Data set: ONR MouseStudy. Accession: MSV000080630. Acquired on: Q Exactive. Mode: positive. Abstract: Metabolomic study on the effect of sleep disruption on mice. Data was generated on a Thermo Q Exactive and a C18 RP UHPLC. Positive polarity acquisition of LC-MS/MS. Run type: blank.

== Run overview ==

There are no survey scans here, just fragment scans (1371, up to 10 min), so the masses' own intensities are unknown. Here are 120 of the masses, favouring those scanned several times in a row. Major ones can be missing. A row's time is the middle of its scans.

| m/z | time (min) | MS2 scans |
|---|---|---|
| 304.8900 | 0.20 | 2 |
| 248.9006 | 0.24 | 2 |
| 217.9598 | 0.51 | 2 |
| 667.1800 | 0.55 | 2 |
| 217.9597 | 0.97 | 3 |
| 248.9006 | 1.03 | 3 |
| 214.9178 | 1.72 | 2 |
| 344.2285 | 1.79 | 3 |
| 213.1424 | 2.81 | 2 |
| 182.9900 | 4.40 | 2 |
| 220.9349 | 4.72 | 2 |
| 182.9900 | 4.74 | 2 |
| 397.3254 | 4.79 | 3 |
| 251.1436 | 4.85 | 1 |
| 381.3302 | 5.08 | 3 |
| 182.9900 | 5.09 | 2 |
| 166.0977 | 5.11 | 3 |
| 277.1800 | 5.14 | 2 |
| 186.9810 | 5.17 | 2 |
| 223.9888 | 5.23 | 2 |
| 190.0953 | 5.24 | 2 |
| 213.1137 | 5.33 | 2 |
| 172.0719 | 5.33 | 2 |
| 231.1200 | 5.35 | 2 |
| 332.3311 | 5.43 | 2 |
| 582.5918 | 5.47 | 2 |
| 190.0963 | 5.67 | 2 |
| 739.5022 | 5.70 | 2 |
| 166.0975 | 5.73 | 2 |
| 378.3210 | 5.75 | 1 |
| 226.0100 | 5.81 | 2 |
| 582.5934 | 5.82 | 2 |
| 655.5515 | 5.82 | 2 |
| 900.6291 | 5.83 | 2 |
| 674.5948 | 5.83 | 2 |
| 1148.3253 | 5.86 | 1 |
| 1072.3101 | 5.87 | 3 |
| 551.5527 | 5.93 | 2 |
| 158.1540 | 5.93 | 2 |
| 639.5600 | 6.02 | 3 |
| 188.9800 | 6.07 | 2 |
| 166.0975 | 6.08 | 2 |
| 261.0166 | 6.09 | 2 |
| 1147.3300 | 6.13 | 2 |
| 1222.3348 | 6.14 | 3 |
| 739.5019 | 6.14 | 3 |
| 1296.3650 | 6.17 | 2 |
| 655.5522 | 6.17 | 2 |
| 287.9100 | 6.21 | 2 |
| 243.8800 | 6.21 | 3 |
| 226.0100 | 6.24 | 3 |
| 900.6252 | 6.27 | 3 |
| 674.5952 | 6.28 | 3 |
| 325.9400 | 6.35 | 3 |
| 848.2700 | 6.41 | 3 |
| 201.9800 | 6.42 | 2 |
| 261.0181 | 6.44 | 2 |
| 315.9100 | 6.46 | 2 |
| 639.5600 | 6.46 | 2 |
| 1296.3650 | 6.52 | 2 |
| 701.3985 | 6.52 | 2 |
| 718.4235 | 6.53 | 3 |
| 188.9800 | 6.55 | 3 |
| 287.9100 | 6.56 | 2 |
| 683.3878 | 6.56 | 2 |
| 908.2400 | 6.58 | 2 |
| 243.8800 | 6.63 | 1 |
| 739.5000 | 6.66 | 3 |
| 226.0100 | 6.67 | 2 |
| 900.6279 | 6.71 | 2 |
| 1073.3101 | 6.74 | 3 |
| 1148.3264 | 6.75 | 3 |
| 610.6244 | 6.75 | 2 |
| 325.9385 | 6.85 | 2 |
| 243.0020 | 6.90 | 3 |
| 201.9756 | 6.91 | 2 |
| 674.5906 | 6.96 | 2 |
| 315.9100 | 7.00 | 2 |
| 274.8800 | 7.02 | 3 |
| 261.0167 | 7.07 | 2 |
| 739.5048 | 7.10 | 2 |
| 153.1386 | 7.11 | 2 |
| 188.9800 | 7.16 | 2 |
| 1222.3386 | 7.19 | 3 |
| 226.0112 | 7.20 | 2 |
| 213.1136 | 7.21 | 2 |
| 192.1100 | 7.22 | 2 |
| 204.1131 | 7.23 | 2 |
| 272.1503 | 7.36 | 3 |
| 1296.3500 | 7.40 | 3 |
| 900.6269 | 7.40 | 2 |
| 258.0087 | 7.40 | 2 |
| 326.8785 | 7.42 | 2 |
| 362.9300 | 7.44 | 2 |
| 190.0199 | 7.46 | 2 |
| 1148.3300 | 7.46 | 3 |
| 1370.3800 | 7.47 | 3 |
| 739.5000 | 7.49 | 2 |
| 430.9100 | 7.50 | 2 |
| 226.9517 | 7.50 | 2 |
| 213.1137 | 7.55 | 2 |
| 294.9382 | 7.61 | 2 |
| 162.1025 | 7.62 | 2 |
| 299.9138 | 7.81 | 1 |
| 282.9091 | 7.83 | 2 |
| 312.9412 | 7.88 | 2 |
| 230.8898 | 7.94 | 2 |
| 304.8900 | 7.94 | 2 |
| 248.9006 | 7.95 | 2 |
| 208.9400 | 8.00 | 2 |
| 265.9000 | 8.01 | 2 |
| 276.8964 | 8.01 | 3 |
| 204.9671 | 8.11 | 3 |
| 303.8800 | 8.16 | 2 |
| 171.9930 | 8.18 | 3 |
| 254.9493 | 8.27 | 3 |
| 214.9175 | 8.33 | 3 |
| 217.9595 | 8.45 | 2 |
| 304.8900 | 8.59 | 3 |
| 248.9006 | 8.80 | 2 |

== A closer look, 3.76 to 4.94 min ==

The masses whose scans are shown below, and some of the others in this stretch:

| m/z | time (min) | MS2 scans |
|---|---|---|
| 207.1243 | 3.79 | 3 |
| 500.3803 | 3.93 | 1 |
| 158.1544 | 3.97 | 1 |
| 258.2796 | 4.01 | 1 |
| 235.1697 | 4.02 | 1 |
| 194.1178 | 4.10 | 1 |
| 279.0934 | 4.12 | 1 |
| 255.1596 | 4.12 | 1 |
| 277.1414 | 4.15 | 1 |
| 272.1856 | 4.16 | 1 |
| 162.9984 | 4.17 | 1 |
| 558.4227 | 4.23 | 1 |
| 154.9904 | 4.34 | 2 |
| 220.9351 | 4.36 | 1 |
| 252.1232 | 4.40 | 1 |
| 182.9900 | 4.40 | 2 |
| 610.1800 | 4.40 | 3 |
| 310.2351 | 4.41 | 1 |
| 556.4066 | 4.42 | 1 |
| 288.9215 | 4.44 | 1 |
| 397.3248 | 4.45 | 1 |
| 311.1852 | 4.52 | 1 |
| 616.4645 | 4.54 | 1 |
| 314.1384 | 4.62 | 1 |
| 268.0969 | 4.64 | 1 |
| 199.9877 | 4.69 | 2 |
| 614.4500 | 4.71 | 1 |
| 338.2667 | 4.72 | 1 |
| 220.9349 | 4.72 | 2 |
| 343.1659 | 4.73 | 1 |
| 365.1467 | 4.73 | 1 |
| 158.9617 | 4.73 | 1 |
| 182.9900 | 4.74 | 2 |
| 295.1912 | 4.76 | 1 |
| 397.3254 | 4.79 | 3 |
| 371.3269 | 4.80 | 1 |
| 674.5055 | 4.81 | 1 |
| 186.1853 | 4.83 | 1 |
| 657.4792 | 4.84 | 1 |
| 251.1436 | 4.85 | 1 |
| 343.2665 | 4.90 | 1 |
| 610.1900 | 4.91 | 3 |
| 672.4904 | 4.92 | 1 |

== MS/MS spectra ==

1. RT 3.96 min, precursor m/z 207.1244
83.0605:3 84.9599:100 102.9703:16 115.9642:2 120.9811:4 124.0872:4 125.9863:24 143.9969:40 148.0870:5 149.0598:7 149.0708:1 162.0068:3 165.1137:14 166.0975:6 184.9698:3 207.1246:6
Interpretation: Tentative composition C10H15N4O+. This spectrum alone may not be enough to confirm it. Some main peaks are unassigned, so the spectrum may be mixed.

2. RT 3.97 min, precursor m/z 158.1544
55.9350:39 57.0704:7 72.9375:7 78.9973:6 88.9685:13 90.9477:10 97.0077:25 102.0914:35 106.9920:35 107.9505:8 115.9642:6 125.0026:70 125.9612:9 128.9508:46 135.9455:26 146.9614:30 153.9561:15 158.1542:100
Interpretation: Tentative composition C9H20NO+. This scan alone may not settle the call. Some main peaks are unassigned, so the spectrum may be mixed.

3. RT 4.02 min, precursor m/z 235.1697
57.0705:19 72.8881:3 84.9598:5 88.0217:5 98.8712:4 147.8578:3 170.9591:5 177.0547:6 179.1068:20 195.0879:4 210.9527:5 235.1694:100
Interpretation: [M+H]+ of C15H22O2, probably 3,5-Ditert-butyl-4-hydroxybenzaldehyde, CC(C)(C)c1cc(C=O)cc(C(C)(C)C)c1O. This scan alone may not settle the call. Confidence 0.70.
Chance of each structure for C15H22O2 [M+H]+:
- 3,5-Ditert-butyl-4-hydroxybenzaldehyde, CC(C)(C)c1cc(C=O)cc(C(C)(C)C)c1O: 0.70
- 3,5-Di-tert-butylsalicylaldehyde, CC(C)(C)c1cc(C=O)c(O)c(C(C)(C)C)c1: 0.12
- something else: 0.18
Peaks:
- 235.1694 precursor
- 179.1068 C11H15O2+ (loss of C4H8)
- 57.0705 C4H9+

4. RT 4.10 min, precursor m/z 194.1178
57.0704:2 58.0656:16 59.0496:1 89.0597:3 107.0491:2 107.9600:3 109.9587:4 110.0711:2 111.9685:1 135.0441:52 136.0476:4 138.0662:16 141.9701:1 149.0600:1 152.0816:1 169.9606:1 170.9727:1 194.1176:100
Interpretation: Likely formula C11H16NO2 ([M]+, ion C11H16NO2+). Confidence 0.84.
Chance of each structure for C11H16NO2 [M]+:
- (4-carboxyphenyl)methyl-trimethylazanium, C[N+](C)(C)Cc1ccc(C(=O)O)cc1: 0.55
- (3-carboxyphenyl)methyl-trimethylazanium, C[N+](C)(C)Cc1cccc(C(=O)O)c1: 0.06
- something else: 0.39
Peaks:
- 194.1176 precursor
- 135.0441 C8H7O2+ (loss of C3H9N)
- 58.0656 C3H8N+
- 57.0704 C4H9+

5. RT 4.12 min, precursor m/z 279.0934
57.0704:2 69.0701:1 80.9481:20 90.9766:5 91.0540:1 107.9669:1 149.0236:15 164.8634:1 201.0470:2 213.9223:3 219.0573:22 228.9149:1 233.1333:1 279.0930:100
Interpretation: Tentative composition C18H16OP+.

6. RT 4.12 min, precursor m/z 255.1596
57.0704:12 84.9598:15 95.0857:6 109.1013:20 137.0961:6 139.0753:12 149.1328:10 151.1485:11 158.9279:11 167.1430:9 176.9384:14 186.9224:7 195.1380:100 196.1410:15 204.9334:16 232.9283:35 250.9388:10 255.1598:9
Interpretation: Likely formula C14H22O4 ([M+H]+, ion C14H23O4+). Confidence 0.89.
Peaks:
- 255.1598 precursor
- 195.1380 C12H19O2+ (loss of C2H4O2)
- 167.1430 C11H19O+ (loss of C3H4O3)
- 151.1485 C11H19+
- 149.1328 C11H17+
- 139.0753 C8H11O2+
- 137.0961 C9H13O+
- 109.1013 C8H13+
- 95.0857 C7H11+
- 57.0704 C4H9+

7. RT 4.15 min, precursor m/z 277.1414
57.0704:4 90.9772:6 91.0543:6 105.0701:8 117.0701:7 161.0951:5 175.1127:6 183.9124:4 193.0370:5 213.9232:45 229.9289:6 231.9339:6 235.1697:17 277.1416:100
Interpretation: Elutes with scan 6, and the two masses fit one molecule, C14H22O4, as [M+H]+ there and [M+Na]+ here. The ion is then C14H22NaO4+.

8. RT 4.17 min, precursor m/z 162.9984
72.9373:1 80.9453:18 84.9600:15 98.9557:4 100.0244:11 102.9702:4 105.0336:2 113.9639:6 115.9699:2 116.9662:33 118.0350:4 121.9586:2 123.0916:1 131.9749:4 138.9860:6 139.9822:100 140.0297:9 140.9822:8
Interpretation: Reads as inorganic or metal-containing ion. Confidence 0.80.

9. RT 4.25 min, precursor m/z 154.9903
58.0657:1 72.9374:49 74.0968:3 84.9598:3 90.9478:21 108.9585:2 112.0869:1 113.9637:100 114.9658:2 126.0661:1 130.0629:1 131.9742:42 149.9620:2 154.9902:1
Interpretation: Reads as inorganic or metal-containing ion. Confidence 0.80.

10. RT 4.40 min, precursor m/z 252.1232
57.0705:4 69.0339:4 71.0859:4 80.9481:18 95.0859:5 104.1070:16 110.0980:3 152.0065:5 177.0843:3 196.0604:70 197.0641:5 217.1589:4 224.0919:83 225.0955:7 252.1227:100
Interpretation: [M+H]+ of C13H17NO4, probably CCOC(=O)c1cc(C(=O)OCC)c(C)nc1C. Confidence 0.74.
Chance of each structure for C13H17NO4 [M+H]+:
- CCOC(=O)c1cc(C(=O)OCC)c(C)nc1C: 0.74
- something else: 0.26
Peaks:
- 252.1227 precursor
- 224.0919 C11H14NO4+ (loss of C2H4)
- 196.0604 C9H10NO4+ (loss of C4H8)
- 104.1070 C5H14NO+
- 95.0859 C7H11+
- 71.0859 C5H11+
- 69.0339 C4H5O+
- 57.0705 C4H9+

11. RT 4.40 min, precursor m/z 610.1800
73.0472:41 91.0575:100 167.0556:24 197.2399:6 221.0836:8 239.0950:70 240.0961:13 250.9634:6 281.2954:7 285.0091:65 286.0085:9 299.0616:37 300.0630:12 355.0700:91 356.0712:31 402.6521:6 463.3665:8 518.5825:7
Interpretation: Reads as siloxane background ion. Confidence 0.95.

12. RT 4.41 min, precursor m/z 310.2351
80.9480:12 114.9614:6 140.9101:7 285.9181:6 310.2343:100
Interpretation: The ion is C16H33NNaO3+. This ion alone may not settle the call.

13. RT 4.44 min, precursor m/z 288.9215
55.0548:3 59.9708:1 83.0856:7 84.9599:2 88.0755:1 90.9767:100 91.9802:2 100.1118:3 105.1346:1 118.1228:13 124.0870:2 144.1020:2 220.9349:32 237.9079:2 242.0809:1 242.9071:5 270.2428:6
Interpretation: Reads as inorganic or metal-containing ion. This scan alone may not settle the call. Confidence 0.78.

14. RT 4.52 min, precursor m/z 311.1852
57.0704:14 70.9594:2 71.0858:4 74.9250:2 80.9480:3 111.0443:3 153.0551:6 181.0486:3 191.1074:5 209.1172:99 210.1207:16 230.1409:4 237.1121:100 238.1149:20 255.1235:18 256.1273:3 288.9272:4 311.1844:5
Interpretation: Likely formula C17H26O5 ([M+H]+, ion C17H27O5+). Confidence 0.81.
Peaks:
- 311.1844 precursor
- 255.1235 C13H19O5+ (loss of C4H8)
- 237.1121 C13H17O4+ (loss of C4H10O)
- 209.1172 C12H17O3+
- 191.1074 C12H15O2+
- 153.0551 C8H9O3+
- 57.0704 C4H9+

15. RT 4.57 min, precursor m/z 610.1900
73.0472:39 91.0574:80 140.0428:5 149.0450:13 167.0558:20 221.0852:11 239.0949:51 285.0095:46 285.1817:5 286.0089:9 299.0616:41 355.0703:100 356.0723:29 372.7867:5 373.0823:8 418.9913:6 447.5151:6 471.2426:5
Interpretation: Reads as siloxane background ion. Confidence 0.95.

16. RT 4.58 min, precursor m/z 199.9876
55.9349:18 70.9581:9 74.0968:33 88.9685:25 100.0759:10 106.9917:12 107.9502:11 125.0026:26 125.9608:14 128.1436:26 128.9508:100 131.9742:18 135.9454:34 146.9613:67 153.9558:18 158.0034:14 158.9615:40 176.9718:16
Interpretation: Reads as inorganic or metal-containing ion. Confidence 0.80.

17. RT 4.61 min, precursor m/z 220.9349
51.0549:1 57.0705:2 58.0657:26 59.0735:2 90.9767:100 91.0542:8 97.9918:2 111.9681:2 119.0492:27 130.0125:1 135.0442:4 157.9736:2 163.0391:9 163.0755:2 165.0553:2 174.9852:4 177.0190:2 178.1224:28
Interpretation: No confident match or formula.

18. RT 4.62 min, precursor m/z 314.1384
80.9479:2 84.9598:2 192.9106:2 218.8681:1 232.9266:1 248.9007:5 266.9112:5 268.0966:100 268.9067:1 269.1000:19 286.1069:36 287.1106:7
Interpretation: [M+H]+ of C18H19NO4, probably Coumarin 314, CCOC(=O)c1cc2cc3c4c(c2oc1=O)CCCN4CCC3. Confidence 0.84. Class: Coumarins and derivatives. This scan alone may not settle the call.
Chance of each structure for C18H19NO4 [M+H]+:
- Coumarin 314, CCOC(=O)c1cc2cc3c4c(c2oc1=O)CCCN4CCC3: 0.84
- something else: 0.16
Peaks:
- 286.1069 C16H16NO4+ (loss of C2H4)
- 268.0966 C16H14NO3+ (loss of C2H6O)

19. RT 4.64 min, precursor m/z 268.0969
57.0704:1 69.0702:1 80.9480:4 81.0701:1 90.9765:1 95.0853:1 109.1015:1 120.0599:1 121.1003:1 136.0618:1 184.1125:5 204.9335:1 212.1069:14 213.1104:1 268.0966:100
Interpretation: The ion is C16H14NO3+. This scan alone may not settle the call. Confidence 0.90.
Chance of each structure:
- Coumarin 343, O=C(O)c1cc2cc3c4c(c2oc1=O)CCCN4CCC3 as [M+H-H2O]+: 0.20
- 1-(4-methoxyphenyl)-4-phenylazetidine-2,3-dione, COc1ccc(N2C(=O)C(=O)C2c2ccccc2)cc1 as [M+H]+: 0.03
- something else: 0.77
Peaks:
- 268.0966 precursor
- 212.1069 C14H14NO+ (loss of C2O2)
- 184.1125 C13H14N+ (loss of C3O3)
- 81.0701 C6H9+

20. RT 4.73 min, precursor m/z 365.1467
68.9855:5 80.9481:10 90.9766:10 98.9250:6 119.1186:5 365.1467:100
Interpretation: The ion is C19H22N2NaO4+. This ion alone may not settle the call.

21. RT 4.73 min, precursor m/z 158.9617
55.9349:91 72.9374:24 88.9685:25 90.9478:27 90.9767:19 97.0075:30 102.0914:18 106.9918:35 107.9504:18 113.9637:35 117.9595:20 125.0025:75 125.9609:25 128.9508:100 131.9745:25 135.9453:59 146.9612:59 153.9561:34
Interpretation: Reads as salt cluster ion. Confidence 0.80.

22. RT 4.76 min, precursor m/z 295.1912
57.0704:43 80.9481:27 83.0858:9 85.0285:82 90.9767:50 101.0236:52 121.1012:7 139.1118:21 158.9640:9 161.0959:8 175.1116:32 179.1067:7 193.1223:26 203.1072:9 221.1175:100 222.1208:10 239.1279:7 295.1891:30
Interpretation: Likely formula C17H26O4 ([M+H]+, ion C17H27O4+). Confidence 0.85.
Peaks:
- 295.1891 precursor
- 239.1279 C13H19O4+ (loss of C4H8)
- 221.1175 C13H17O3+ (loss of C4H10O)
- 193.1223 C12H17O2+
- 179.1067 C11H15O2+
- 175.1116 C12H15O+
- 161.0959 C11H13O+
- 139.1118 C9H15O+
- 121.1012 C9H13+
- 101.0236 C4H5O3+
- 85.0285 C4H5O2+
- 83.0858 C6H11+
- 57.0704 C4H9+

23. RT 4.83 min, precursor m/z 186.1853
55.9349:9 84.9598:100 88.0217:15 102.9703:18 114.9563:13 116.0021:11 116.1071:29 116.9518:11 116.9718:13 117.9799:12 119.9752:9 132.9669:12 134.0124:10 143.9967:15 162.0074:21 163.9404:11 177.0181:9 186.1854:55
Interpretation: Likely formula C11H23NO ([M+H]+, ion C11H24NO+). Some main peaks are unassigned, so the spectrum may be mixed.

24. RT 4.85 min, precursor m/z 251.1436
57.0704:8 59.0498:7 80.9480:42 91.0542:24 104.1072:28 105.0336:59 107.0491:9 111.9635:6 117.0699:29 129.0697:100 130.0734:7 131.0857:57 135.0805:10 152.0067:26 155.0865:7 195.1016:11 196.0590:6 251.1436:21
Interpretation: Likely formula C18H18O ([M+H]+, ion C18H19O+). This scan alone may not settle the call. Confidence 0.81.
Peaks:
- 251.1436 precursor
- 155.0865 C12H11+ (loss of C6H8O)
- 135.0805 C9H11O+
- 131.0857 C10H11+
- 129.0697 C10H9+
- 117.0699 C9H9+
- 107.0491 C7H7O+
- 105.0336 C7H5O+
- 91.0542 C7H7+
- 59.0498 C3H7O+
- 57.0704 C4H9+

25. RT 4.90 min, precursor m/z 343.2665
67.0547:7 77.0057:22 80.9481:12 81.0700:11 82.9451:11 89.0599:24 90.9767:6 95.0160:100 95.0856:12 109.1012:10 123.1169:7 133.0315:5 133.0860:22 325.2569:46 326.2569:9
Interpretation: Tentative composition C20H39O2S+. Confidence 0.62.
Chance of each structure for C20H38O2S [M+H]+:
- CCCCCC=CCC=CCCCCCCCCS(=O)CCO (in silico): 0.16
- something else: 0.84
Peaks:
- 325.2569 C20H37OS+ (loss of H2O)
- 133.0315 C5H9O2S+
- 123.1169 C9H15+
- 109.1012 C8H13+
- 95.0856 C7H11+
- 95.0160 C2H7O2S+
- 81.0700 C6H9+
- 77.0057 C2H5OS+
- 67.0547 C5H7+

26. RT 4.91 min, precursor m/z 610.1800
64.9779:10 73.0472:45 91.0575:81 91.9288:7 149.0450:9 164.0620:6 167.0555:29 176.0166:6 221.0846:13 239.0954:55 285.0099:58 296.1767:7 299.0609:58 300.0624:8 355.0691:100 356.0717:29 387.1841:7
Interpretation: Reads as siloxane background ion. Confidence 0.95.

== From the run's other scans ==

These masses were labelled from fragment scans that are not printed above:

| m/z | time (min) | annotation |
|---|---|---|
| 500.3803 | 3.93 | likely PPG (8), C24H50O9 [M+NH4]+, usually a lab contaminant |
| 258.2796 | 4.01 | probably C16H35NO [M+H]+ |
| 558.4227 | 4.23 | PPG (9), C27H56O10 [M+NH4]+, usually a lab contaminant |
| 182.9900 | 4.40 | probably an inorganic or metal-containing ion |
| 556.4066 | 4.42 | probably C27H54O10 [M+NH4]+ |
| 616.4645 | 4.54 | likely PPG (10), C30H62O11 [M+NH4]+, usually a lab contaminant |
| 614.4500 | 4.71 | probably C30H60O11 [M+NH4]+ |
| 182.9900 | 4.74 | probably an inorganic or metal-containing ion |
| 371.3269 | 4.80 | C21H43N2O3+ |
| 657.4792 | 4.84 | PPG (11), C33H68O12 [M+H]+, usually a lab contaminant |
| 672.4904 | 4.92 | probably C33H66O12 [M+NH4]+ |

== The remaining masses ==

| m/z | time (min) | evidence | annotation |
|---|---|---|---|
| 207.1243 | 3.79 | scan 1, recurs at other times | tentatively C10H15N4O+ (the spectrum may be mixed) (perhaps background, or a peak's tail) |
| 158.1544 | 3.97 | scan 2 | tentatively C9H20NO+ (the spectrum may be mixed) |
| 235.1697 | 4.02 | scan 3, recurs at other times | likely 3,5-Ditert-butyl-4-hydroxybenzaldehyde, C15H22O2 [M+H]+, usually a lab contaminant (perhaps background, or a peak's tail) |
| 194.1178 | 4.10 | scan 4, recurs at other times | probably C11H16NO2 [M]+ (perhaps background, or a peak's tail) |
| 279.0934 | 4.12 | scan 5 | tentatively C18H16OP+ |
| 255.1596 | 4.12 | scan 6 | probably C14H22O4 [M+H]+ |
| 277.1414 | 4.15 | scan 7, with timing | probably [M+Na]+ of the molecule that gives 255.1596 (C14H22O4) |
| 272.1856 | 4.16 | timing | probably [M+NH4]+ of the molecule that gives 255.1596 (C14H22O4) |
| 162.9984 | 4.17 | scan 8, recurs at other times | probably an inorganic or metal-containing ion (perhaps background, or a peak's tail) |
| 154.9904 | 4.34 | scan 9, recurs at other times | probably an inorganic or metal-containing ion (perhaps background, or a peak's tail) |
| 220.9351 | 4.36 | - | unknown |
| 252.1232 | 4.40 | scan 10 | likely CCOC(=O)c1cc(C(=O)OCC)c(C)nc1C, C13H17NO4 [M+H]+ |
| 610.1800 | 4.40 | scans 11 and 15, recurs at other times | probably a siloxane background ion (perhaps background, or a peak's tail) |
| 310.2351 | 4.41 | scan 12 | probably C16H33NNaO3+ |
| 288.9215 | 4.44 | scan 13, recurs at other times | probably an inorganic or metal-containing ion (perhaps background, or a peak's tail) |
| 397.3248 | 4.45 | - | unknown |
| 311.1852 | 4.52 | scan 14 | probably C17H26O5 [M+H]+ |
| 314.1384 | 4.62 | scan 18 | likely Coumarin 314, C18H19NO4 [M+H]+, usually a lab contaminant |
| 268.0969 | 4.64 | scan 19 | probably C16H14NO3+ |
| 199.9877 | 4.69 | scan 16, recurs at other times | probably an inorganic or metal-containing ion (perhaps background, or a peak's tail) |
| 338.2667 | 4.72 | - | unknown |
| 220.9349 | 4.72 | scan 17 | unknown |
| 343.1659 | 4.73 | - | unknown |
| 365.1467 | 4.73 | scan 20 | probably C19H22N2NaO4+ |
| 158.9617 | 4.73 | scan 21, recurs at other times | probably a salt cluster ion (perhaps background, or a peak's tail) |
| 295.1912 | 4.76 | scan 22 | probably C17H26O4 [M+H]+ |
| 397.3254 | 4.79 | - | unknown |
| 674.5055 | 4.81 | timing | probably [M+NH4]+ of the molecule that gives 657.4792 (PPG (11)), usually a lab contaminant |
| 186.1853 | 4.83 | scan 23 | probably C11H23NO [M+H]+ (the spectrum may be mixed) |
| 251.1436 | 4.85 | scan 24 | probably C18H18O [M+H]+ |
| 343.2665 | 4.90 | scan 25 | tentatively C20H39O2S+ |
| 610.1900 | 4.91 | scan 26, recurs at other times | probably a siloxane background ion (perhaps background, or a peak's tail) |

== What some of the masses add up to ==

- At 4.12 min, 3 masses probably come from one molecule, C14H22O4: 255.1596 [M+H]+, 277.1414 [M+Na]+ and 272.1856 [M+NH4]+.
- At 4.84 min, 2 masses probably come from one molecule, PPG (11) (C33H68O12), usually a lab contaminant: 657.4792 [M+H]+ and 674.5055 [M+NH4]+.